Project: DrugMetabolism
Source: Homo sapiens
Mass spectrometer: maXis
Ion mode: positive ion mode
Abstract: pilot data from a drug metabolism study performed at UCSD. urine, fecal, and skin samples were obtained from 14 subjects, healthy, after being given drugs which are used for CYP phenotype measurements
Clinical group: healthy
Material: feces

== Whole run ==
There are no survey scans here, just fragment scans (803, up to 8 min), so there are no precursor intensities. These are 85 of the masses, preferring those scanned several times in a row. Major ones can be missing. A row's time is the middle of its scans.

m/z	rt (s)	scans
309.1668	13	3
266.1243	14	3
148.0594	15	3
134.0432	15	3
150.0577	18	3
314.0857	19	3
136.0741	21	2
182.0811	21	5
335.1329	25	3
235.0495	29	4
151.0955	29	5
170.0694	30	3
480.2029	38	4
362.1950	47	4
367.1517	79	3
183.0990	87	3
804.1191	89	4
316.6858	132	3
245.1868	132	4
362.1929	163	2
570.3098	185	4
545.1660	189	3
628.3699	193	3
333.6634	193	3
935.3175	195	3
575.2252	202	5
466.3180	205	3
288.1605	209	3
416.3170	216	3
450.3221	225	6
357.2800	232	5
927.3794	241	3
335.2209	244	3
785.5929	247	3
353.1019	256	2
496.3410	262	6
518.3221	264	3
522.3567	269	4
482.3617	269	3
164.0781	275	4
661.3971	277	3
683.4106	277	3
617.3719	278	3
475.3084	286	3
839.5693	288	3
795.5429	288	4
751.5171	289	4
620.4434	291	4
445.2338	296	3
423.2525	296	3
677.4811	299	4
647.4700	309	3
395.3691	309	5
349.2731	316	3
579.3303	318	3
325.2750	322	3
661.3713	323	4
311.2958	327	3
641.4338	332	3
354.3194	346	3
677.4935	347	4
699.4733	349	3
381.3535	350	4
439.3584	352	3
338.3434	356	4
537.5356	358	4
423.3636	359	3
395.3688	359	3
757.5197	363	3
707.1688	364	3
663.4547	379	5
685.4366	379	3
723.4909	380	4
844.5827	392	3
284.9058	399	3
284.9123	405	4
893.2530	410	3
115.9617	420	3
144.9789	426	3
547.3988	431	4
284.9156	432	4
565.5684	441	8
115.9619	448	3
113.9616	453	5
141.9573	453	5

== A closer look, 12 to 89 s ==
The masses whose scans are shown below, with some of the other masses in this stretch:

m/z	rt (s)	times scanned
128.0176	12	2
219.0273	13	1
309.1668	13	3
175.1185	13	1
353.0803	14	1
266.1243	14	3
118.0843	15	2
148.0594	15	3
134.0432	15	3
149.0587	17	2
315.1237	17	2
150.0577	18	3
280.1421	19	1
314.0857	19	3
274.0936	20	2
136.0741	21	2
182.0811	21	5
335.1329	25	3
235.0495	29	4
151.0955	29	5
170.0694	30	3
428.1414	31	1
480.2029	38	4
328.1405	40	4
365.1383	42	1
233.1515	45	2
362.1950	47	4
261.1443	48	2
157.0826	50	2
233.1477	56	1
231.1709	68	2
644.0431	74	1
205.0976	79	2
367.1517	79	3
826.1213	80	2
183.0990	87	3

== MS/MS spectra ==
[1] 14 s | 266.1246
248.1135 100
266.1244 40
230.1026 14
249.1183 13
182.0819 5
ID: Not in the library, but it fragments like a known compound (O=CC(NCC(O)CO)C(O)C(O)C(O)CO) offset by +12.0000 = +C. Ion C10H20NO7+, neutral C10H19NO7. The formula is firmer than the structure.
Annotated peaks:
- 266.1244 = C10H20NO7+ precursor
- 248.1135 = C10H18NO6+ (H2O lost)
- 230.1026 = C10H16NO5+ (2 H2O lost)
- 182.0819 = C9H12NO3+

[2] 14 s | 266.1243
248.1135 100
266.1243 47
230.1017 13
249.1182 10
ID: Ion C10H20NO7+, likely [M+H]+ of C10H19NO7; structure open. Class: Carboxylic acids and derivatives.
Annotated peaks:
- 266.1243 = C10H20NO7+ precursor
- 248.1135 = C10H18NO6+ (H2O lost)
- 230.1017 = C10H16NO5+ (2 H2O lost)
Candidates for C10H19NO7 [M+H]+, with the chance of each:
- 1-[(3-carboxypropyl)amino]-1-deoxy-fructofuranose, O=C(O)CCCNCC1(O)OC(CO)C(O)C1O: 0.12
- O=C(O)CCCNCC1(O)OCC(O)C(O)C1O: 0.08
- O=C(O)CCCNCC(=O)C(O)C(O)C(O)CO: 0.06
- O=CC(NCCCC(=O)O)C(O)C(O)C(O)CO (in silico): 0.03
- other: 0.71

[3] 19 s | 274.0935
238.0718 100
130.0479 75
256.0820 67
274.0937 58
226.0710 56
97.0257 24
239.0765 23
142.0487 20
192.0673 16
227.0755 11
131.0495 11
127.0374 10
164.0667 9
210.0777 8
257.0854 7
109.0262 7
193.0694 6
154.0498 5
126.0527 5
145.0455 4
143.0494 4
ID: Ion formula probably C11H16NO7+.
Annotated peaks:
- 274.0937 = C11H16NO7+ precursor
- 256.0820 = C11H14NO6+ (H2O lost)
- 238.0718 = C11H12NO5+ (2 H2O lost)
- 226.0710 = C10H12NO5+ (CH4O2 lost)
- 154.0498 = C7H8NO3+
- 142.0487 = C6H8NO3+
- 130.0479 = C5H8NO3+
- 127.0374 = C6H7O3+
- 126.0527 = C6H8NO2+
- 109.0262 = C6H5O2+

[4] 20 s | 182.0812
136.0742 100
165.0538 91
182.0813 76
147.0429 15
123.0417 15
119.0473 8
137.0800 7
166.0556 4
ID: [M+H]+, C9H11NO3, NC(Cc1ccc(O)cc1)C(=O)O, Tyrosine [level 2]. Belongs to Carboxylic acids and derivatives.
Annotated peaks:
- 182.0813 = C9H12NO3+ precursor
- 165.0538 = C9H9O3+ (NH3 lost)
- 147.0429 = C9H7O2+ (H2O + NH3 lost)
- 136.0742 = C8H10NO+ (CH2O2 lost)
- 119.0473 = C8H7O+ (CH5NO2 lost)

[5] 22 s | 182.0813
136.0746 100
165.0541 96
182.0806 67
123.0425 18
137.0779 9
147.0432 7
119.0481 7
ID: Level 2: Tyrosine | C9H11NO3 | [M+H]+ | NC(Cc1ccc(O)cc1)C(=O)O Stereochemistry is not determined. Compound class: Organic acids and derivatives / Carboxylic acids and derivatives.
Annotated peaks:
- 182.0806 = C9H12NO3+ precursor
- 165.0541 = C9H9O3+ (NH3 lost)
- 147.0432 = C9H7O2+ (H2O + NH3 lost)
- 136.0746 = C8H10NO+ (CH2O2 lost)
- 123.0425 = C7H7O2+ (C2H5NO lost)
- 119.0481 = C8H7O+ (CH5NO2 lost)

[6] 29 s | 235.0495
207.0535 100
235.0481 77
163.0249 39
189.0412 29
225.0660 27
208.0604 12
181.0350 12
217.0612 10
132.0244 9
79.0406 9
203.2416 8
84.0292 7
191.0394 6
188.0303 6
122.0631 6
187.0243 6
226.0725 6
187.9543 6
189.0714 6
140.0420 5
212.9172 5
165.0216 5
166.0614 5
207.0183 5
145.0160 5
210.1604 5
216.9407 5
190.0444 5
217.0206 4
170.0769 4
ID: Reads as metal adduct ion.

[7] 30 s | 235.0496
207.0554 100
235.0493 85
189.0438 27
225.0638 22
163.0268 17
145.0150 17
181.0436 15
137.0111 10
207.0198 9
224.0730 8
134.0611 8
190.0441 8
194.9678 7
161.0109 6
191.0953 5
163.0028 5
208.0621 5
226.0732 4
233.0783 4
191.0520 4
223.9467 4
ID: Reads as metal adduct ion.

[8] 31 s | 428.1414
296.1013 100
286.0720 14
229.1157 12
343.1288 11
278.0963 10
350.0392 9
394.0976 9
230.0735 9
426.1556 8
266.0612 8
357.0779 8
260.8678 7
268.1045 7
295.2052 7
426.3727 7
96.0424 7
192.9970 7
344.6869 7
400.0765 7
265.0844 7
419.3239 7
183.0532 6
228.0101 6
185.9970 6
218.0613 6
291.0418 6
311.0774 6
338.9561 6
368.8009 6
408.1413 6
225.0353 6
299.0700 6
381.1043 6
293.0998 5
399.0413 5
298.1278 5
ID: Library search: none. Formula candidates: C20H27KN3O3S+, score 0.67. Top candidate: [M+K]+ of C20H27N3O3S. Assuming C20H27KN3O3S+: fragments: 394.0976 C19H21KN3O2S+, 381.1043 C19H22KN2O2S+, 311.0774 C15H16KN2O3+, 299.0700 C17H15O3S+, 296.1013 C16H19KNO2+, 293.0998 C19H17OS+, 266.0612 C11H17KNO2S+, 96.0424 C5H6NO+.

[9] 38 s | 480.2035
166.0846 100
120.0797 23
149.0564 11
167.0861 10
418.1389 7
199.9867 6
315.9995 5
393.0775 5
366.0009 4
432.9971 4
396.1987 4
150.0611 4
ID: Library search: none. No confident formula.

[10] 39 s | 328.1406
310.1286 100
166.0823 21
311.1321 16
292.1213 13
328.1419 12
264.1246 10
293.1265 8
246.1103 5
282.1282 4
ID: Ion formula probably C15H22NO7+.
Annotated peaks:
- 310.1286 = C15H20NO6+ (H2O lost)
- 264.1246 = C14H18NO4+ (CH2O2 + H2O lost)
- 246.1103 = C14H16NO3+

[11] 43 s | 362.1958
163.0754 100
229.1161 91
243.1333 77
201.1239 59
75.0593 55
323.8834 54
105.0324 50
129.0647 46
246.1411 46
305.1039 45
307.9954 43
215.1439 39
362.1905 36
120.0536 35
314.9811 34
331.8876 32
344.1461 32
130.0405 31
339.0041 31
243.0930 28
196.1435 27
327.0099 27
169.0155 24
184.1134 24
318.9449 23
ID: Ion formula probably C20H28NO5+. Much of the strong signal is not assigned to this ion.

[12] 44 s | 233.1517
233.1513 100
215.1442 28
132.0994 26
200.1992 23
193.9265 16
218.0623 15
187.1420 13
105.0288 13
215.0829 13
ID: Ion formula probably C10H21N2O4+. A better scan would help confirm this.

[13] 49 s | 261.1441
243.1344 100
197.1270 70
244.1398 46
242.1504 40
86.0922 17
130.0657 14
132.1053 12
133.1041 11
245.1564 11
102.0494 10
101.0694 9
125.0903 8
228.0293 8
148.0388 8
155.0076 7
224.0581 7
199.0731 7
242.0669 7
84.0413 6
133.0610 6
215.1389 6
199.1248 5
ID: Tentatively gamma-Glutamylleucine, CC(C)CC(NC(=O)CCC(N)C(=O)O)C(=O)O or a related isomer (C11H20N2O5, [M+H]+). A better scan would help confirm this.
Annotated peaks:
- 243.1344 = C11H19N2O4+ (H2O lost)
- 215.1389 = C10H19N2O3+ (CH2O2 lost)
- 197.1270 = C10H17N2O2+ (CH2O2 + H2O lost)
- 148.0388 = C8H6NO2+
- 133.0610 = C4H9N2O3+
- 130.0657 = C9H8N+
- 101.0694 = C4H9N2O+
Candidates for C11H20N2O5 [M+H]+, with the chance of each:
- gamma-Glutamylleucine, CC(C)CC(NC(=O)CCC(N)C(=O)O)C(=O)O: 0.28
- other: 0.72

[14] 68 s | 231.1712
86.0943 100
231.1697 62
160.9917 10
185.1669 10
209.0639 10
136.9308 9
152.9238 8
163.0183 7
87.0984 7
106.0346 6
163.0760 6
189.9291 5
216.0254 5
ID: Ion C11H23N2O3+, likely [M+H]+ of C11H22N2O3; structure open. Class: Carboxylic acids and derivatives.
Annotated peaks:
- 231.1697 = C11H23N2O3+ precursor
- 86.0943 = C5H12N+
Candidates for C11H22N2O3 [M+H]+, with the chance of each:
- Leucylvaline, CC(C)CC(N)C(=O)NC(C(=O)O)C(C)C: 0.11
- H-Ile-Val-OH, CCC(C)C(N)C(=O)NC(C(=O)O)C(C)C: 0.06
- other: 0.83

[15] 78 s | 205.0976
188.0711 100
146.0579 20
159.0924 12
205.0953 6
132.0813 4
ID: Putatively Tryptophan (C11H12N2O2, [M+H]+): NC(Cc1c[nH]c2ccccc12)C(=O)O The isomer O=C(O)CNCc1c[nH]c2ccccc12 fits about as well. (Indoles and derivatives).
Annotated peaks:
- 205.0953 = C11H13N2O2+ precursor
- 188.0711 = C11H10NO2+ (NH3 lost)
- 159.0924 = C10H11N2+ (CH2O2 lost)
- 146.0579 = C9H8NO+ (C2H5NO lost)
- 132.0813 = C9H10N+ (C2H3NO2 lost)

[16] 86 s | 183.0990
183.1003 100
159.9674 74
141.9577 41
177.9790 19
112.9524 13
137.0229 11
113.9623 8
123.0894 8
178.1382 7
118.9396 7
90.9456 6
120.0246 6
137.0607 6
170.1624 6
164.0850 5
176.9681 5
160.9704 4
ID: Reads as inorganic or metal-containing ion.

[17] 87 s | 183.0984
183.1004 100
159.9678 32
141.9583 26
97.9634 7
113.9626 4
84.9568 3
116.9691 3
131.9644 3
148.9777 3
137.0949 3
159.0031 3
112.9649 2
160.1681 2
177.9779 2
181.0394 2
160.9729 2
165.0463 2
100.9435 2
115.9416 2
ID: Reads as inorganic or metal-containing ion. A better scan would help confirm this.

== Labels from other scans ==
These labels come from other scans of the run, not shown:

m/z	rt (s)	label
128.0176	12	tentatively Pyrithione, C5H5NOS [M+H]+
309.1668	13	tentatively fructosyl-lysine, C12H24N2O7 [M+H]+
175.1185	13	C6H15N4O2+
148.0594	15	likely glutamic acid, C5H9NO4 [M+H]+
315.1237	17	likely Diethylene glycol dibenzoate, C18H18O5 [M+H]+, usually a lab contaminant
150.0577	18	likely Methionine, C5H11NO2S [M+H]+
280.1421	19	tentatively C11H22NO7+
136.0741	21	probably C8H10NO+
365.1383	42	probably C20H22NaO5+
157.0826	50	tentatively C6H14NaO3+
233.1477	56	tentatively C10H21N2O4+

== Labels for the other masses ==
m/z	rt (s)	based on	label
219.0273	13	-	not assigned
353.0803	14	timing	probably [M+K]+ of the molecule that gives 315.1237 (likely Diethylene glycol dibenzoate), usually a lab contaminant
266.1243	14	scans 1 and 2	probably C10H19NO7 [M+H]+
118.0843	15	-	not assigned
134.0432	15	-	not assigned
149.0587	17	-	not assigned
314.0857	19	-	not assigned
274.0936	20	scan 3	tentatively C11H16NO7+
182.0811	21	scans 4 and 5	putatively Tyrosine, C9H11NO3 [M+H]+
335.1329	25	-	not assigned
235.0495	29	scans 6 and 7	probably a metal adduct ion
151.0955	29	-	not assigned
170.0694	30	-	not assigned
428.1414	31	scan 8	not assigned
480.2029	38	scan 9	not assigned
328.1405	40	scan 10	tentatively C15H22NO7+
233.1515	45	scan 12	tentatively C10H21N2O4+
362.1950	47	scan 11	tentatively C20H28NO5+ (the spectrum may be mixed)
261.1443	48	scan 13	tentatively gamma-Glutamylleucine or an isomer, C11H20N2O5 [M+H]+
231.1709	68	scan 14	probably C11H22N2O3 [M+H]+
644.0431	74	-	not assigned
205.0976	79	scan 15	putatively Tryptophan or an isomer, C11H12N2O2 [M+H]+
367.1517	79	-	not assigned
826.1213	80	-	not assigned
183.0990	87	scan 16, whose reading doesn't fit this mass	not assigned

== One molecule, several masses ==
- At 17 s, 2 masses probably come from one molecule, likely Diethylene glycol dibenzoate (C18H18O5), usually a lab contaminant: 315.1237 [M+H]+ and 353.0803 [M+K]+.